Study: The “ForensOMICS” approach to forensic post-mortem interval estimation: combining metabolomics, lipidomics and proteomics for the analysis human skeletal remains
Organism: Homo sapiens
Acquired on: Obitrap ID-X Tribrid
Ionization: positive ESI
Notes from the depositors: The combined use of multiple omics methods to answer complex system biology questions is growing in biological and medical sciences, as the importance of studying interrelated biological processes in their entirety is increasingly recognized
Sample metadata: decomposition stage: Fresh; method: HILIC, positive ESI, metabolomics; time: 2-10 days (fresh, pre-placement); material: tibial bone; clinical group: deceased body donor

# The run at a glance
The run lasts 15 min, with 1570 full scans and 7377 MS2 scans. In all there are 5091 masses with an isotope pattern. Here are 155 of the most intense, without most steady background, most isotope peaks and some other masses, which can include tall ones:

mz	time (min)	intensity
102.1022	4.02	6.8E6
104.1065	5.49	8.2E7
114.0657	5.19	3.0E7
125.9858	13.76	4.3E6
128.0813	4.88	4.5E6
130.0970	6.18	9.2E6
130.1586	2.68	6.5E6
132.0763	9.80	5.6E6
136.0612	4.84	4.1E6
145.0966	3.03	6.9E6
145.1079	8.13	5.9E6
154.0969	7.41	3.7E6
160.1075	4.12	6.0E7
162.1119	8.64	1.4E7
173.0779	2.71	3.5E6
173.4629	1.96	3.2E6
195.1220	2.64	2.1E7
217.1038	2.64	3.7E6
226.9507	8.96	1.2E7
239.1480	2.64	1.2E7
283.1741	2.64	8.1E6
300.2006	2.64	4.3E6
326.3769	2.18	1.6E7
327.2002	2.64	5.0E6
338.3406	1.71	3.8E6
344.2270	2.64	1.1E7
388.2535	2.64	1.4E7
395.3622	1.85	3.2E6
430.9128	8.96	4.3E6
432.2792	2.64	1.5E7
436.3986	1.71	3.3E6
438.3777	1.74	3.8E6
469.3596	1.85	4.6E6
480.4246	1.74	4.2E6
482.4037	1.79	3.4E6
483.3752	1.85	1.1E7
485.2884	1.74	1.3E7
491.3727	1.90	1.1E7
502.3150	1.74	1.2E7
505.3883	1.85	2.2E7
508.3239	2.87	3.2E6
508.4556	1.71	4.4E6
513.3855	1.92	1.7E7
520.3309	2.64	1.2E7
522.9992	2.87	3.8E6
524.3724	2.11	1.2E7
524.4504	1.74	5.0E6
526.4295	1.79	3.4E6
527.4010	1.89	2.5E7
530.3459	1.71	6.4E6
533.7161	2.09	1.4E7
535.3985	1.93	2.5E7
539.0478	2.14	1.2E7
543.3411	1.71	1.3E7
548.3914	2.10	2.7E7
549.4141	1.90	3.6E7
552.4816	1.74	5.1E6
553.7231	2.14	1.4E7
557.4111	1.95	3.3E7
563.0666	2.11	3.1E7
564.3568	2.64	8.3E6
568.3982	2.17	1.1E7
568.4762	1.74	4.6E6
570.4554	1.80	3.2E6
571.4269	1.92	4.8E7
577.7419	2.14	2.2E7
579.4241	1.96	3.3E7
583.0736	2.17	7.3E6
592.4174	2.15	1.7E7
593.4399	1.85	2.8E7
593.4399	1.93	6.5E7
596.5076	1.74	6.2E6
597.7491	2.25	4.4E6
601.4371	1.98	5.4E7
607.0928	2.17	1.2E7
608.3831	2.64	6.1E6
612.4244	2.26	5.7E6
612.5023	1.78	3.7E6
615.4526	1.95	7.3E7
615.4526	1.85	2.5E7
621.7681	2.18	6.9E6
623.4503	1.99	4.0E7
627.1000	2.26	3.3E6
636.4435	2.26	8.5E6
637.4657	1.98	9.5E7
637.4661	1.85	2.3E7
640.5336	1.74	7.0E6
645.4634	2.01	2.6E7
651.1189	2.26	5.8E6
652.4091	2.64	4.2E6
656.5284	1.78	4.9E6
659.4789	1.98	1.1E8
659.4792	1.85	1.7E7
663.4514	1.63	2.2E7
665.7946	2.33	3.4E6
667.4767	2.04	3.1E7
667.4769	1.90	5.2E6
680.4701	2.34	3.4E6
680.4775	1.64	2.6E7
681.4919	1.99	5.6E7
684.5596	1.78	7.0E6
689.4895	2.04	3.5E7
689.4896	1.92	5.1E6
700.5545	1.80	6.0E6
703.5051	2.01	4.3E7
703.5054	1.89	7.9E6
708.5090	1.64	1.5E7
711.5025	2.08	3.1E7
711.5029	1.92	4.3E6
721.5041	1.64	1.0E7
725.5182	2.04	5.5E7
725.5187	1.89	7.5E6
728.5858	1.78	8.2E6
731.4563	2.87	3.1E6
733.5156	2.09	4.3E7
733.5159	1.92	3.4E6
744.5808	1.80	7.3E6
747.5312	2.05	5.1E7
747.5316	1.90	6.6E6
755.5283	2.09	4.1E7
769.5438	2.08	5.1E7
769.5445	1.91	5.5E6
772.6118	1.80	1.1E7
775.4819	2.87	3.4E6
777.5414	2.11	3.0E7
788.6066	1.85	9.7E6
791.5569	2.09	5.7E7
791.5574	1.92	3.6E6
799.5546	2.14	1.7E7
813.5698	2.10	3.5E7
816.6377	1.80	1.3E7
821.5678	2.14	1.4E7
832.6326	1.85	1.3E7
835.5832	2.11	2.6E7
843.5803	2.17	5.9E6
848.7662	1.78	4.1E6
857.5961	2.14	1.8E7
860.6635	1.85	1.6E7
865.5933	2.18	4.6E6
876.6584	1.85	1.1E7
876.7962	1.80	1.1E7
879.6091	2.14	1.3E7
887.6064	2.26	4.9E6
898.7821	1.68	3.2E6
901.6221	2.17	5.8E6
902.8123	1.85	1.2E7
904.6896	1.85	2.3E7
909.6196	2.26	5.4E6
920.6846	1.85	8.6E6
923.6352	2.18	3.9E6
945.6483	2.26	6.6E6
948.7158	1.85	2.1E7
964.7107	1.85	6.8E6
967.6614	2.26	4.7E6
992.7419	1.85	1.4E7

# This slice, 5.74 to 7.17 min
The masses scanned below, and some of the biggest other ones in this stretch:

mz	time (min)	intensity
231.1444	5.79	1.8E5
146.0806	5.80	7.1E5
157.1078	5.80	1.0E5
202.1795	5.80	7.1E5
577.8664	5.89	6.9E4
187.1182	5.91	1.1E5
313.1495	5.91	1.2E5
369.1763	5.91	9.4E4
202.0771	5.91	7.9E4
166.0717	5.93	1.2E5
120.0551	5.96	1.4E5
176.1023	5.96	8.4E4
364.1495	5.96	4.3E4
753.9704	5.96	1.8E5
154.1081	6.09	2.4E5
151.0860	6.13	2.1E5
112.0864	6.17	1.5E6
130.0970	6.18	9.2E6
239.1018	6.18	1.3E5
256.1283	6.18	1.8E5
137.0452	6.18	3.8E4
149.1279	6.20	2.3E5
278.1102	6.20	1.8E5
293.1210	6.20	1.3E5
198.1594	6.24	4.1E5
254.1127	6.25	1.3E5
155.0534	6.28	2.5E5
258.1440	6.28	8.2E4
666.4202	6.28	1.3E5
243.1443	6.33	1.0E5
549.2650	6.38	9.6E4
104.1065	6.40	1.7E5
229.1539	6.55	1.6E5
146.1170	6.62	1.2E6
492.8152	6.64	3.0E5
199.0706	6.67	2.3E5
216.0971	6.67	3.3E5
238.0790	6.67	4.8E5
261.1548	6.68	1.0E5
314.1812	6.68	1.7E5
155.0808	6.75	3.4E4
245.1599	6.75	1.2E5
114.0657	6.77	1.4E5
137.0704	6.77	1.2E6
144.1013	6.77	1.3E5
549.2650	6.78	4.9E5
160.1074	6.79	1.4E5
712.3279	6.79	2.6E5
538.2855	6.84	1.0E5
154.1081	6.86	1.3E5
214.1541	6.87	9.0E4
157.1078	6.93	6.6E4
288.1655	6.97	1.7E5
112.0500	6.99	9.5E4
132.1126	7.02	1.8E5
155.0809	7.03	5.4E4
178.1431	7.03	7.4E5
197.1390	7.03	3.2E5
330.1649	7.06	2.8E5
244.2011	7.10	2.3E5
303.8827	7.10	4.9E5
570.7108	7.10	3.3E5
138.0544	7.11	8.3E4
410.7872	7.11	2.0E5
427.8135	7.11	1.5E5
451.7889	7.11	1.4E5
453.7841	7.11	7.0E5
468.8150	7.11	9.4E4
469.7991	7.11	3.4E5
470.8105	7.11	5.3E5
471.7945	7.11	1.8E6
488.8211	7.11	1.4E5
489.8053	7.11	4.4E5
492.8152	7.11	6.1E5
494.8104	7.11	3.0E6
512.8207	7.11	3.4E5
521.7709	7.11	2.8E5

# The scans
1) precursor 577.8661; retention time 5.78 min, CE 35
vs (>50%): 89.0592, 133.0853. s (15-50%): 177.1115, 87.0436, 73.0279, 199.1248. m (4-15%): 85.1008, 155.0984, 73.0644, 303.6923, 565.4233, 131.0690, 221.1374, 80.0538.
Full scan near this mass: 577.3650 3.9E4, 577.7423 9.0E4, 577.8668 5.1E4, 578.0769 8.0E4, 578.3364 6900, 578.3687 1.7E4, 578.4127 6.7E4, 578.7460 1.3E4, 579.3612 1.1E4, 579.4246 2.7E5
No confident match or formula. The spectrum may be mixed.

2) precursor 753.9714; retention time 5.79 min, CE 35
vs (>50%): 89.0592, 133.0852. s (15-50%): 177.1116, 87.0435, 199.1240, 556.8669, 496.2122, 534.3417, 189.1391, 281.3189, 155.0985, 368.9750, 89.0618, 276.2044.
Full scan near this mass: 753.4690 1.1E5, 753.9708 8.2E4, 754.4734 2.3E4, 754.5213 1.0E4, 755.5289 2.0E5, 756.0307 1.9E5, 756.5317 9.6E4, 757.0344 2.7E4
Not annotated. The spectrum may be mixed.

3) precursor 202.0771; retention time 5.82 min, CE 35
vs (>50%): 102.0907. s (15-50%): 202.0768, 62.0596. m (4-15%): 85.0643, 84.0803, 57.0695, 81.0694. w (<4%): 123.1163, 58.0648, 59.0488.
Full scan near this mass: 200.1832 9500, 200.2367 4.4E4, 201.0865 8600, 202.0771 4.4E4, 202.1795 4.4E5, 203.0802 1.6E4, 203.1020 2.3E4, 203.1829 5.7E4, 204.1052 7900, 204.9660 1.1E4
Not annotated. The spectrum may be mixed.

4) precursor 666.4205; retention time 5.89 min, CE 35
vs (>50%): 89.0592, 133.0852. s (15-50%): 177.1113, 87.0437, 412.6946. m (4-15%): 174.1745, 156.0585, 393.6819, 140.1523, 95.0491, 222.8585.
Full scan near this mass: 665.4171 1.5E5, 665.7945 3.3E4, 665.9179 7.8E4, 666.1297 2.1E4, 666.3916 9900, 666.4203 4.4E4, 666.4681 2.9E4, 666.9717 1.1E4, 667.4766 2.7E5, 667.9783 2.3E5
Tentative formulas, best first: C36H60NO10+ 0.09. The spectrum may be mixed.

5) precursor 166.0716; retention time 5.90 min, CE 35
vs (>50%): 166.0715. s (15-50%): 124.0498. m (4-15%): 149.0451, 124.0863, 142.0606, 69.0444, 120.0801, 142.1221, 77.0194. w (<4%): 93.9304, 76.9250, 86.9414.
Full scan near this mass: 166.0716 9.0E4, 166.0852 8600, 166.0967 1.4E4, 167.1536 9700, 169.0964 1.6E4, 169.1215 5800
Ion C6H8N5O+, likely [M+H]+ of C6H7N5O; structure open.

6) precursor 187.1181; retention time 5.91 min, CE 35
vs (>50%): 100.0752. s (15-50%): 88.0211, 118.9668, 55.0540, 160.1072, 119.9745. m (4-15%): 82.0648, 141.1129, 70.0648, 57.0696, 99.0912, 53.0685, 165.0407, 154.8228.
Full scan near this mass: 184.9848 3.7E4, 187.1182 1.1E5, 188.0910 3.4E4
The ion is C7H15N4O2+. Confidence 0.95.
Annotated peaks: m/z 160.1072 C6H14N3O2+ loss of HCN; m/z 141.1129 C6H13N4+ loss of CH2O2; m/z 100.0752 C5H10NO+ loss of C2H5N3O; m/z 99.0912 C5H11N2+ loss of C2H4N2O2; m/z 82.0648 C5H8N+; m/z 70.0648 C4H8N+; m/z 57.0696 C4H9+; m/z 55.0540 C4H7+

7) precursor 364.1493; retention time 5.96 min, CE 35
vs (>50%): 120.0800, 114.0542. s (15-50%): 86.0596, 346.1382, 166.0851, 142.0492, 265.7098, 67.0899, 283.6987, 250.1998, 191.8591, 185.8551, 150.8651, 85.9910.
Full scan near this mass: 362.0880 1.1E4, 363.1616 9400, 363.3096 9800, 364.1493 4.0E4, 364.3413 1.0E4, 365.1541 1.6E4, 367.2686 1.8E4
Ion C17H22N3O6+, likely [M+H]+ of C17H21N3O6; structure open. Confidence 0.91.
Annotated peaks: m/z 346.1382 C17H20N3O5+ loss of H2O; m/z 166.0851 C9H12NO2+; m/z 142.0492 C6H8NO3+; m/z 120.0800 C8H10N+; m/z 114.0542 C5H8NO2+; m/z 86.0596 C4H8NO+
Candidates for C17H21N3O6 [M+H]+, with the chance of each: 0.19 O=CN1CC(O)CC1C(=O)NCC(=O)NC(Cc1ccccc1)C(=O)O (in silico); 0.81 not listed

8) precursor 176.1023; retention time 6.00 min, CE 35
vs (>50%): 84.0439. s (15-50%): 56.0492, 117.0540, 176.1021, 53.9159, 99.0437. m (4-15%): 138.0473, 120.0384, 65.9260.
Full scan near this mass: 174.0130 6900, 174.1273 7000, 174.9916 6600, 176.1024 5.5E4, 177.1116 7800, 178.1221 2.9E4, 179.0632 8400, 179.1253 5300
Ion C6H14N3O3+, likely [M+H]+ of C6H13N3O3; structure open. Confidence 0.93.
Annotated peaks: m/z 176.1021 C6H14N3O3+ precursor; m/z 117.0540 C5H9O3+ loss of CH5N3; m/z 99.0437 C5H7O2+ loss of CH7N3O; m/z 84.0439 C4H6NO+ loss of C2H8N2O2; m/z 56.0492 C3H6N+
Candidates for C6H13N3O3 [M+H]+, with the chance of each: 0.13 COC(=O)CC(O)CN=C(N)N (in silico); 0.87 not listed

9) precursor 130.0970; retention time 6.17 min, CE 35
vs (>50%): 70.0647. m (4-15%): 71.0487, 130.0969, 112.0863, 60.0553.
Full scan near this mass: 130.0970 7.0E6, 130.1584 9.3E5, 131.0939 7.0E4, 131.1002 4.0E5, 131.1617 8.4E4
Ion C5H12N3O+, likely [M+H]+ of C5H11N3O; structure open. Confidence 0.88.
Annotated peaks: m/z 130.0969 C5H12N3O+ precursor; m/z 112.0863 C5H10N3+ loss of H2O; m/z 71.0487 C4H7O+ loss of CH5N3; m/z 70.0647 C4H8N+ loss of CH4N2O
Candidates for C5H11N3O [M+H]+, with the chance of each: 0.30 4-guanidinobutanal, N=C(N)NCCCC=O; 0.15 2-hydroxypyrrolidine-1-carboximidamide, N=C(N)N1CCCC1O; 0.55 not listed

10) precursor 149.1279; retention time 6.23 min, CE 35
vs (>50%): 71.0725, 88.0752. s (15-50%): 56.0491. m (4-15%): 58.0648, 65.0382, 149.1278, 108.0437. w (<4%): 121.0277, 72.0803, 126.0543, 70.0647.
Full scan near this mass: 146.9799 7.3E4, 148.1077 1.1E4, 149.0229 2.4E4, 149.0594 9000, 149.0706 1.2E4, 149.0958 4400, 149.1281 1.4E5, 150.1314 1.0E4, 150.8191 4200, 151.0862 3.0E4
The ion is C6H17N2O2+. Confidence 0.99.
Annotated peaks: m/z 149.1278 C6H17N2O2+ precursor; m/z 88.0752 C4H10NO+ loss of C2H7NO; m/z 65.0382 C5H5+; m/z 58.0648 C3H8N+ loss of C3H9NO2; m/z 56.0491 C3H6N+

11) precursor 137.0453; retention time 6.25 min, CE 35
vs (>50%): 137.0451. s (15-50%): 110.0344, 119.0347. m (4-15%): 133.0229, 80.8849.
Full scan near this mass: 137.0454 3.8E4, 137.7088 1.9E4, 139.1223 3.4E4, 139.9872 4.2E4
Ion C5H5N4O+, likely [M+H]+ of C5H4N4O; structure open. Confidence 0.97.
Annotated peaks: m/z 137.0451 C5H5N4O+ precursor; m/z 119.0347 C5H3N4+ loss of H2O; m/z 110.0344 C4H4N3O+ loss of HCN
Candidates for C5H4N4O [M+H]+, with the chance of each: 0.41 Allopurinol, Oc1ncnc2n[nH]cc12; 0.27 Hypoxanthine, Oc1ncnc2nc[nH]c12; 0.19 9-hydroxypurine, On1cnc2cncnc21; 0.13 not listed

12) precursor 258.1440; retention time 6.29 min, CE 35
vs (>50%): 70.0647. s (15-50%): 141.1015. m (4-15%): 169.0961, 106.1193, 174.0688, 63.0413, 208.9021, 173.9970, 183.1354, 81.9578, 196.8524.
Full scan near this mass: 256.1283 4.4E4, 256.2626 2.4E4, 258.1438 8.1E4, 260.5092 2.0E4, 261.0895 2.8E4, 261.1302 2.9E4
Ion C11H20N3O4+, likely [M+H]+ of C11H19N3O4; structure open. Confidence 0.96. Class: Carboxylic acids and derivatives.
Annotated peaks: m/z 169.0961 C8H13N2O2+ loss of C3H7NO2; m/z 141.1015 C7H13N2O+; m/z 70.0647 C4H8N+
Candidates for C11H19N3O4 [M+H]+, with the chance of each: 0.46 Pro-Ala-Ala, CC(NC(=O)C(C)NC(=O)C1CCCN1)C(=O)O; 0.54 not listed

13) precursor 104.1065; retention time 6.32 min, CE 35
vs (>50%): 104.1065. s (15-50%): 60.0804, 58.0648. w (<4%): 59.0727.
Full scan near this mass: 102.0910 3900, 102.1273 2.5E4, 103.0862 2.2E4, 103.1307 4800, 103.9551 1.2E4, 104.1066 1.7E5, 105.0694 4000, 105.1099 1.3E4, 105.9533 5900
The ion is C5H14NO+. Confidence 1.00. Class: Organonitrogen compounds. Possibly formed in the source.
Annotated peaks: m/z 104.1065 C5H14NO+ precursor; m/z 60.0804 C3H10N+ loss of C2H4O; m/z 58.0648 C3H8N+ loss of C2H6O

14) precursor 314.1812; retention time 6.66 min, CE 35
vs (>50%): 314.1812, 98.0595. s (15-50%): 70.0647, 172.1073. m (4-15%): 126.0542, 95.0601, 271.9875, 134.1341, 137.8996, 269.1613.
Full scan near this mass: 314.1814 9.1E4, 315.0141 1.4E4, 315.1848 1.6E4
Ion C13H24N5O4+, likely [M+H]+ of C13H23N5O4; structure open. Confidence 0.96. Class: Carboxylic acids and derivatives.
Annotated peaks: m/z 314.1812 C13H24N5O4+ precursor; m/z 172.1073 C7H14N3O2+; m/z 126.0542 C6H8NO2+; m/z 98.0595 C5H8NO+; m/z 95.0601 C5H7N2+; m/z 70.0647 C4H8N+
Candidates for C13H23N5O4 [M+H]+, with the chance of each: 0.15 COC(=O)C(CCCN=C(N)N)NC(=O)C1CCCN1C=O (in silico); 0.85 not listed

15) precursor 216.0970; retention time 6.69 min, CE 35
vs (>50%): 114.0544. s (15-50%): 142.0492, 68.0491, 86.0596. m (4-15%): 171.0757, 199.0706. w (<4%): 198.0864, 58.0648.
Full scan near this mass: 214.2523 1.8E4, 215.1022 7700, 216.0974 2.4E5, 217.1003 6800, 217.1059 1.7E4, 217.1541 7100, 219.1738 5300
Ion C8H14N3O4+, likely [M+H]+ of C8H13N3O4; structure open. Confidence 0.99. Class: Carboxylic acids and derivatives.
Annotated peaks: m/z 199.0706 C8H11N2O4+ loss of NH3; m/z 171.0757 C7H11N2O3+ loss of CH3NO; m/z 142.0492 C6H8NO3+ loss of C2H6N2O; m/z 114.0544 C5H8NO2+; m/z 86.0596 C4H8NO+; m/z 68.0491 C4H6N+
Candidates for C8H13N3O4 [M+H]+, with the chance of each: 0.12 NC(=O)CNC(=O)C1CC(O)CN1C=O (in silico); 0.04 NC(=O)CNC(=O)CN1CC(O)CC1=O; 0.84 not listed

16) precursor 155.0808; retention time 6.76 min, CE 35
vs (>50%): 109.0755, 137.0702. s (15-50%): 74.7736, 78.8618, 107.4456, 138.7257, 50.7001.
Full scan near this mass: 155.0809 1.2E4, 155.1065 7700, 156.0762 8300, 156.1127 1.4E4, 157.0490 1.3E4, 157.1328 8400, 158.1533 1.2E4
Ion C7H11N2O2+, likely [M+H]+ of C7H10N2O2; structure open. A better scan would help confirm this. Confidence 0.87.
Annotated peaks: m/z 137.0702 C7H9N2O+ loss of H2O; m/z 109.0755 C6H9N2+ loss of CH2O2

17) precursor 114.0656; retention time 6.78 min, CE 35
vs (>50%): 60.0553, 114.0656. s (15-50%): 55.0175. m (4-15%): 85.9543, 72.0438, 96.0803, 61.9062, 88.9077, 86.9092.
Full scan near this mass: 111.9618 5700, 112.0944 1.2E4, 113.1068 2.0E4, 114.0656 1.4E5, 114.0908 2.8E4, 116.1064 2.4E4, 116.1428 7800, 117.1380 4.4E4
Ion C4H8N3O+, likely [M+H]+ of C4H7N3O; structure open. Confidence 0.98. Class: Carboxylic acids and derivatives.
Annotated peaks: m/z 114.0656 C4H8N3O+ precursor; m/z 72.0438 C3H6NO+ loss of CH2N2; m/z 55.0175 C3H3O+ loss of CH5N3
Candidates for C4H7N3O [M+H]+, with the chance of each: 0.25 N-(diaminomethylidene)prop-2-enamide, C=CC(=O)N=C(N)N; 0.75 not listed

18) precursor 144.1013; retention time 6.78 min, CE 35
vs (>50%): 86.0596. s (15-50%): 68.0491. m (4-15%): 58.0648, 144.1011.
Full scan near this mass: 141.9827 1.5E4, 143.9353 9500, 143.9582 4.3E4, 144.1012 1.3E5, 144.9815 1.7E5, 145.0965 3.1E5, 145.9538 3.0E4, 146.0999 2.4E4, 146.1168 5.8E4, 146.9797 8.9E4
The ion is C7H14NO2+. Confidence 1.00.
Annotated peaks: m/z 144.1011 C7H14NO2+ precursor; m/z 86.0596 C4H8NO+ loss of C3H6O; m/z 68.0491 C4H6N+ loss of C3H8O2; m/z 58.0648 C3H8N+ loss of C4H6O2

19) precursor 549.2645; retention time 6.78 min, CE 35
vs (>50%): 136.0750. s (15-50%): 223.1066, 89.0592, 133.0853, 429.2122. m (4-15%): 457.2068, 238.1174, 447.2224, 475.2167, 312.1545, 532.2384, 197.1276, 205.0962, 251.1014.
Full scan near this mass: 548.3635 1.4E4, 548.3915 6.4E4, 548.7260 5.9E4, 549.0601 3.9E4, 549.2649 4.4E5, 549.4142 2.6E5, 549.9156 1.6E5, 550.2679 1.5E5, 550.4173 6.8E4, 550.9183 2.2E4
Ion C25H37N6O8+, likely [M+H]+ of C25H36N6O8; structure open. Confidence 0.90. Class: Polypeptides.
Annotated peaks: m/z 532.2384 C25H34N5O8+ loss of NH3; m/z 475.2167 C23H31N4O7+ loss of C2H6N2O; m/z 457.2068 C23H29N4O6+ loss of C2H8N2O2; m/z 447.2224 C22H31N4O6+; m/z 312.1545 C14H22N3O5+; m/z 251.1014 C12H15N2O4+; m/z 238.1174 C11H16N3O3+; m/z 223.1066 C11H15N2O3+; m/z 205.0962 C11H13N2O2+; m/z 197.1276 C10H17N2O2+; m/z 136.0750 C8H10NO+; m/z 133.0853 C6H13O3+; m/z 89.0592 C4H9O2+

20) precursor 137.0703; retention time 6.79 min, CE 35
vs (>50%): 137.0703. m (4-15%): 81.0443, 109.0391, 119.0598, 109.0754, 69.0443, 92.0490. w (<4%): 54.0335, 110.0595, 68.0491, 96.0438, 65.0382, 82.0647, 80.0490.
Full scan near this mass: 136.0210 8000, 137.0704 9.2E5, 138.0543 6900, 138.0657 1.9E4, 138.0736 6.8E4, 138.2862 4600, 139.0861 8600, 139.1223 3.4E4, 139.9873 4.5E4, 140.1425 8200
The ion is C7H9N2O+. Confidence 1.00.
Annotated peaks: m/z 137.0703 C7H9N2O+ precursor; m/z 119.0598 C7H7N2+ loss of H2O; m/z 110.0595 C6H8NO+ loss of HCN; m/z 109.0754 C6H9N2+ loss of CO; m/z 109.0391 C5H5N2O+ loss of C2H4; m/z 96.0438 C5H6NO+ loss of C2H3N; m/z 92.0490 C6H6N+ loss of CH3NO; m/z 82.0647 C5H8N+ loss of C2HNO; m/z 81.0443 C4H5N2+ loss of C3H4O; m/z 80.0490 C5H6N+ loss of C2H3NO; m/z 69.0443 C3H5N2+ loss of C4H4O; m/z 68.0491 C4H6N+ loss of C3H3NO; m/z 65.0382 C5H5+ loss of C2H4N2O; m/z 54.0335 C3H4N+ loss of C4H5NO

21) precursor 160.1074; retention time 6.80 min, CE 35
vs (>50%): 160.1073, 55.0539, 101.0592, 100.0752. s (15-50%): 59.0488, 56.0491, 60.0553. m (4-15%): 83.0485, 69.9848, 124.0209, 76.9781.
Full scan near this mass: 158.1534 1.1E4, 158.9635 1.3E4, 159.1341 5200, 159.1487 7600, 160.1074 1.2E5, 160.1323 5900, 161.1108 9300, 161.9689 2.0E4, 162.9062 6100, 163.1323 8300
Ion C6H14N3O2+, likely [M+H]+ of C6H13N3O2; structure open. Confidence 0.98.
Annotated peaks: m/z 160.1073 C6H14N3O2+ precursor; m/z 101.0592 C5H9O2+ loss of CH5N3; m/z 100.0752 C5H10NO+ loss of CH4N2O; m/z 83.0485 C5H7O+ loss of CH7N3O; m/z 59.0488 C3H7O+; m/z 56.0491 C3H6N+; m/z 55.0539 C4H7+
Candidates for C6H13N3O2 [M+H]+, with the chance of each: 0.31 delta-guanidinovaleric acid, N=C(N)NCCCCC(=O)O; 0.69 not listed

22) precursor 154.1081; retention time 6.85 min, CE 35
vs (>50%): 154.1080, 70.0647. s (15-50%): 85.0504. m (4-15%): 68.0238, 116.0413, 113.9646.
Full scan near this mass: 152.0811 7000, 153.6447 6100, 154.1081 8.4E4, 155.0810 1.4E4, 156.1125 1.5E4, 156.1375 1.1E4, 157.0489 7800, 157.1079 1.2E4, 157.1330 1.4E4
Ion C6H12N5+, likely [M+H]+ of C6H11N5; structure open. Confidence 0.99.
Annotated peaks: m/z 154.1080 C6H12N5+ precursor; m/z 70.0647 C4H8N+ loss of C2H4N4
Candidates for C6H11N5 [M+H]+, with the chance of each: 0.06 6-propyl-1,3,5-triazine-2,4-diamine, CCCc1nc(N)nc(N)n1; 0.05 6-propan-2-yl-1,3,5-triazine-2,4-diamine, CC(C)c1nc(N)nc(N)n1; 0.89 not listed

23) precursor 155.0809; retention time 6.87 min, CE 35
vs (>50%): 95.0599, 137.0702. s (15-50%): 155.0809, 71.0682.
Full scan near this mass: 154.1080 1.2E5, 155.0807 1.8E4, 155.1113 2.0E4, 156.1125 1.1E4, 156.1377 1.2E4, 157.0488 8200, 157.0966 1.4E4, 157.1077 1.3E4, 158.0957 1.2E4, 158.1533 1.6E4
Ion C7H11N2O2+, likely [M+H]+ of C7H10N2O2; structure open. Confidence 0.97.
Annotated peaks: m/z 155.0809 C7H11N2O2+ precursor; m/z 137.0702 C7H9N2O+ loss of H2O; m/z 95.0599 C5H7N2+ loss of C2H4O2

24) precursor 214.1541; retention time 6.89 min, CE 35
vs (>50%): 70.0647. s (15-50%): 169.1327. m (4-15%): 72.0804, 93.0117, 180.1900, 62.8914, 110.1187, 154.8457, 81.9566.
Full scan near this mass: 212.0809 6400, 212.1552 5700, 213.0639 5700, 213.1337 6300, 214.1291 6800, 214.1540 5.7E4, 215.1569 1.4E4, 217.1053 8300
Ion C10H20N3O2+, likely [M+H]+ of C10H19N3O2; structure open. Confidence 0.96. Class: Carboxylic acids and derivatives.
Annotated peaks: m/z 169.1327 C9H17N2O+ loss of CH3NO; m/z 72.0804 C4H10N+; m/z 70.0647 C4H8N+

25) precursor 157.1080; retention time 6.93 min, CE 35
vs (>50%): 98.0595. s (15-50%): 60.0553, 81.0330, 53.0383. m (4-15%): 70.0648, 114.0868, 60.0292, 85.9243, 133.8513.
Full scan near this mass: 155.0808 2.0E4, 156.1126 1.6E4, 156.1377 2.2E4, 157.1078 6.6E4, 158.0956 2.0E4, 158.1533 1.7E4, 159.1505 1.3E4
Ion C6H13N4O+, likely [M+H]+ of C6H12N4O; structure open. Confidence 0.96.
Annotated peaks: m/z 98.0595 C5H8NO+ loss of CH5N3; m/z 70.0648 C4H8N+ loss of C2H5N3O; m/z 53.0383 C4H5+

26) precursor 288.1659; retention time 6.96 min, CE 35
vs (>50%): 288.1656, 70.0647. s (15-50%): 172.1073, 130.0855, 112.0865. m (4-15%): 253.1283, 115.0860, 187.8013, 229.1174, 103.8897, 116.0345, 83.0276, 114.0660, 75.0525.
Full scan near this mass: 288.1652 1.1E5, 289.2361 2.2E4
Ion C11H22N5O4+, likely [M+H]+ of C11H21N5O4; structure open. Confidence 0.93. Class: Carboxylic acids and derivatives.
Annotated peaks: m/z 288.1656 C11H22N5O4+ precursor; m/z 253.1283 C11H17N4O3+ loss of H2O + NH3; m/z 229.1174 C10H17N2O4+ loss of CH5N3; m/z 172.1073 C7H14N3O2+; m/z 130.0855 C6H12NO2+; m/z 116.0345 C4H6NO3+; m/z 115.0860 C5H11N2O+; m/z 114.0660 C4H8N3O+; m/z 112.0865 C5H10N3+; m/z 70.0647 C4H8N+

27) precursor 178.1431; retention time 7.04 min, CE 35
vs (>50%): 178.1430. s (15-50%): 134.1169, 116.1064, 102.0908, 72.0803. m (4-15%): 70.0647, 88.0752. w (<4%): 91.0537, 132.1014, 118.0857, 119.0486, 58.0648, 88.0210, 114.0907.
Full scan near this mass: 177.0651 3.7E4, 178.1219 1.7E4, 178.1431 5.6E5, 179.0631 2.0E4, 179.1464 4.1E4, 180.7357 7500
The ion is C8H20NO3+. Confidence 1.00. Class: Organonitrogen compounds.
Annotated peaks: m/z 178.1430 C8H20NO3+ precursor; m/z 134.1169 C6H16NO2+ loss of C2H4O; m/z 132.1014 C6H14NO2+ loss of C2H6O; m/z 118.0857 C5H12NO2+ loss of C3H8O; m/z 116.1064 C6H14NO+ loss of C2H6O2; m/z 114.0907 C6H12NO+; m/z 102.0908 C5H12NO+ loss of C3H8O2; m/z 91.0537 C7H7+; m/z 88.0752 C4H10NO+ loss of C4H10O2; m/z 72.0803 C4H10N+; m/z 70.0647 C4H8N+; m/z 58.0648 C3H8N+

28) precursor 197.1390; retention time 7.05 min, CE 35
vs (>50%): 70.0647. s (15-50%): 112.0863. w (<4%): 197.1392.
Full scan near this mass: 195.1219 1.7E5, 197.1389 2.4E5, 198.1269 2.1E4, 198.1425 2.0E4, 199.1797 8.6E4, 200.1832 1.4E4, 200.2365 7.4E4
The ion is C9H17N4O+. Confidence 0.92.
Annotated peaks: m/z 197.1392 C9H17N4O+ precursor; m/z 112.0863 C5H10N3+ loss of C4H7NO; m/z 70.0647 C4H8N+

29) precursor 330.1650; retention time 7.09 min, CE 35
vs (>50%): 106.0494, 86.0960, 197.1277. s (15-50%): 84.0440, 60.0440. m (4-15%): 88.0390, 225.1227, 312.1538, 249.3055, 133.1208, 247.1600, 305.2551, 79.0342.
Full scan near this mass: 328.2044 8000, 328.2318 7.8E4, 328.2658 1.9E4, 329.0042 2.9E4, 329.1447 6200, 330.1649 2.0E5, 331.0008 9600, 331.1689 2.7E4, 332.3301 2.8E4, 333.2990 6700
The ion is C14H24N3O6+. Confidence 1.00. Class: Carboxylic acids and derivatives.
Annotated peaks: m/z 312.1538 C14H22N3O5+ loss of H2O; m/z 225.1227 C11H17N2O3+; m/z 197.1277 C10H17N2O2+; m/z 133.1208 C7H17O2+; m/z 106.0494 C3H8NO3+; m/z 88.0390 C3H6NO2+; m/z 86.0960 C5H12N+; m/z 84.0440 C4H6NO+; m/z 60.0440 C2H6NO+
Candidates, with the chance of each: 0.12 Glu-Leu-Ser, CC(C)CC(NC(=O)C(N)CCC(=O)O)C(=O)NC(CO)C(=O)O as [M+H-H2O]+; 0.07 CC(C)CC(NC(=O)C1CCC(=O)N1)C(=O)NC(CO)C(=O)O as [M+H]+ (in silico); 0.04 Glu-Ile-Ser, CCC(C)C(NC(=O)C(N)CCC(=O)O)C(=O)NC(CO)C(=O)O as [M+H-H2O]+; 0.77 not listed

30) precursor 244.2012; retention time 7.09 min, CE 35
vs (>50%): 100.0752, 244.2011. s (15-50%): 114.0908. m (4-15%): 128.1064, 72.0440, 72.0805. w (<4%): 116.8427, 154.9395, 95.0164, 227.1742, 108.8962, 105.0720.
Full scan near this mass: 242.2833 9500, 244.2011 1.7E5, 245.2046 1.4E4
Ion C12H26N3O2+, likely [M+H]+ of C12H25N3O2; structure open. Confidence 0.94. Class: Carboxylic acids and derivatives.
Annotated peaks: m/z 244.2011 C12H26N3O2+ precursor; m/z 128.1064 C7H14NO+; m/z 114.0908 C6H12NO+; m/z 100.0752 C5H10NO+; m/z 72.0805 C4H10N+; m/z 72.0440 C3H6NO+
Candidates for C12H25N3O2 [M+H]+, with the chance of each: 0.11 CCC(=O)NCCCCNCCCNC(C)=O (in silico); 0.05 CCC(=O)NCCCNCCCCNC(C)=O (in silico); 0.84 not listed

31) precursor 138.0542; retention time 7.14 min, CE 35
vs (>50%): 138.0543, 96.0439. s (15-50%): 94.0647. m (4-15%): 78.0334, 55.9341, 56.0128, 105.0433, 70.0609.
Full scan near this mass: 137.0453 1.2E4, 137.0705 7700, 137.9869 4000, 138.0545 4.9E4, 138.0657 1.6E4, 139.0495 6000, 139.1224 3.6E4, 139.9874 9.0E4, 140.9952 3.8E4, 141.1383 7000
The ion is C7H8NO2+. Confidence 1.00. Class: Pyridines and derivatives.
Annotated peaks: m/z 138.0543 C7H8NO2+ precursor; m/z 96.0439 C5H6NO+ loss of C2H2O; m/z 94.0647 C6H8N+ loss of CO2; m/z 78.0334 C5H4N+ loss of C2H4O2; m/z 56.0128 C2H2NO+ loss of C5H6O

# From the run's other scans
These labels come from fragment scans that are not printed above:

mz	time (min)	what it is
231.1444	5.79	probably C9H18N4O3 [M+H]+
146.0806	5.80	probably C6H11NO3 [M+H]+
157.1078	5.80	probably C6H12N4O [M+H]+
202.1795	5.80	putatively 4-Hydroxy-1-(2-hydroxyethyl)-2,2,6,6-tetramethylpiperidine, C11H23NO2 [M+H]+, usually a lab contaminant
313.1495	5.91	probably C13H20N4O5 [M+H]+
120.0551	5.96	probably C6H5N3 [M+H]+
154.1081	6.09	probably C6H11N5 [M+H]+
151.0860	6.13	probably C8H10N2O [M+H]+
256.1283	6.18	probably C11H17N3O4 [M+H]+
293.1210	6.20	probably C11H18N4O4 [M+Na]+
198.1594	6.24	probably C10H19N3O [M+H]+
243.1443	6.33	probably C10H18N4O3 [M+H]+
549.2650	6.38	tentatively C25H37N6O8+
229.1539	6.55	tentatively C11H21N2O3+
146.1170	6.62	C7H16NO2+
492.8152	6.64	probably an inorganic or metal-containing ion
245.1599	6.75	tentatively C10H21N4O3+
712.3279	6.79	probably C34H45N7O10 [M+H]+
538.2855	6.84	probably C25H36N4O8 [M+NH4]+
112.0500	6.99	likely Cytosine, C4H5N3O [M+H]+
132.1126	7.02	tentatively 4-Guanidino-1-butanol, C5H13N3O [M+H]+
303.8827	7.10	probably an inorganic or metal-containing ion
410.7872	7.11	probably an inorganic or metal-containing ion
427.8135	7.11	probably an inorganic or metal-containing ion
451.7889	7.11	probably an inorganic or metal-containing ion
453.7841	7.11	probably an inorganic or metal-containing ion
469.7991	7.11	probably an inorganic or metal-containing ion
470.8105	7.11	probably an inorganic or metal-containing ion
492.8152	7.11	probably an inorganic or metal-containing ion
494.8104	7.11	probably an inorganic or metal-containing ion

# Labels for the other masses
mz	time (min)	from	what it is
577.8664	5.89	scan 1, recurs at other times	not assigned (perhaps background, or a peak's tail)
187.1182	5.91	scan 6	C7H15N4O2+
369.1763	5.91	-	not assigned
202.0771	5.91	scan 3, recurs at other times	not assigned (perhaps background, or a peak's tail)
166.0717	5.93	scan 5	probably C6H7N5O [M+H]+
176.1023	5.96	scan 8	probably C6H13N3O3 [M+H]+
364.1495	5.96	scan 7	probably C17H21N3O6 [M+H]+
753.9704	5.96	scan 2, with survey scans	probably an isotope peak of 753.4692
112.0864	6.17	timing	probably [M+H-H2O]+ of the molecule that gives 130.0970 (C5H11N3O)
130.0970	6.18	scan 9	probably C5H11N3O [M+H]+
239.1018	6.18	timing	probably [M+H-NH3]+ of the molecule that gives 256.1283 (C11H17N3O4)
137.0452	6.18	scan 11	probably C5H4N4O [M+H]+
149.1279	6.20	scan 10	C6H17N2O2+
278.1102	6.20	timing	probably [M+Na]+ of the molecule that gives 256.1283 (C11H17N3O4)
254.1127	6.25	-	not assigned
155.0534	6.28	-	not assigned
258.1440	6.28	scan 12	probably C11H19N3O4 [M+H]+
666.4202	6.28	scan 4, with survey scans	probably an isotope peak of 665.4173
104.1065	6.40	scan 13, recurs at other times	C5H14NO+ (perhaps background, or a peak's tail)
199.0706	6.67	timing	probably [M+H-NH3]+ of the molecule that gives 216.0971 (C8H13N3O4)
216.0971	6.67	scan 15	probably C8H13N3O4 [M+H]+
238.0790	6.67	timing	probably [M+Na]+ of the molecule that gives 216.0971 (C8H13N3O4)
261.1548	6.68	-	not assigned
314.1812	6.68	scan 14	probably C13H23N5O4 [M+H]+
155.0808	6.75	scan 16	probably C7H10N2O2 [M+H]+
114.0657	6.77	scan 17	probably C4H7N3O [M+H]+
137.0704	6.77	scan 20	C7H9N2O+
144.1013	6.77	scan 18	C7H14NO2+
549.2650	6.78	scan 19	probably C25H36N6O8 [M+H]+
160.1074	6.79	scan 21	probably C6H13N3O2 [M+H]+
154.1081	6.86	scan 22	probably C6H11N5 [M+H]+
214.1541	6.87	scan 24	probably C10H19N3O2 [M+H]+
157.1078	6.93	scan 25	probably C6H12N4O [M+H]+
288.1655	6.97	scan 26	probably C11H21N5O4 [M+H]+
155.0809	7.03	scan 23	probably C7H10N2O2 [M+H]+
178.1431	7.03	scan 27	C8H20NO3+
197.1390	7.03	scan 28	C9H17N4O+
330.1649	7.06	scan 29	C14H24N3O6+
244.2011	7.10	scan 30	probably C12H25N3O2 [M+H]+
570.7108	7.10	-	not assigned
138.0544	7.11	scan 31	C7H8NO2+
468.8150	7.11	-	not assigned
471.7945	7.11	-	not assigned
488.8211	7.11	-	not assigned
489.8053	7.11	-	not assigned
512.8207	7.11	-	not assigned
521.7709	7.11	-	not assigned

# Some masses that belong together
- At 6.18 min, 2 masses probably come from one molecule, C5H11N3O: 130.0970 [M+H]+ and 112.0864 [M+H-H2O]+.
- At 6.18 min, 3 masses probably come from one molecule, C11H17N3O4: 256.1283 [M+H]+, 278.1102 [M+Na]+ and 239.1018 [M+H-NH3]+.
- At 6.67 min, 3 masses probably come from one molecule, C8H13N3O4: 216.0971 [M+H]+, 238.0790 [M+Na]+ and 199.0706 [M+H-NH3]+.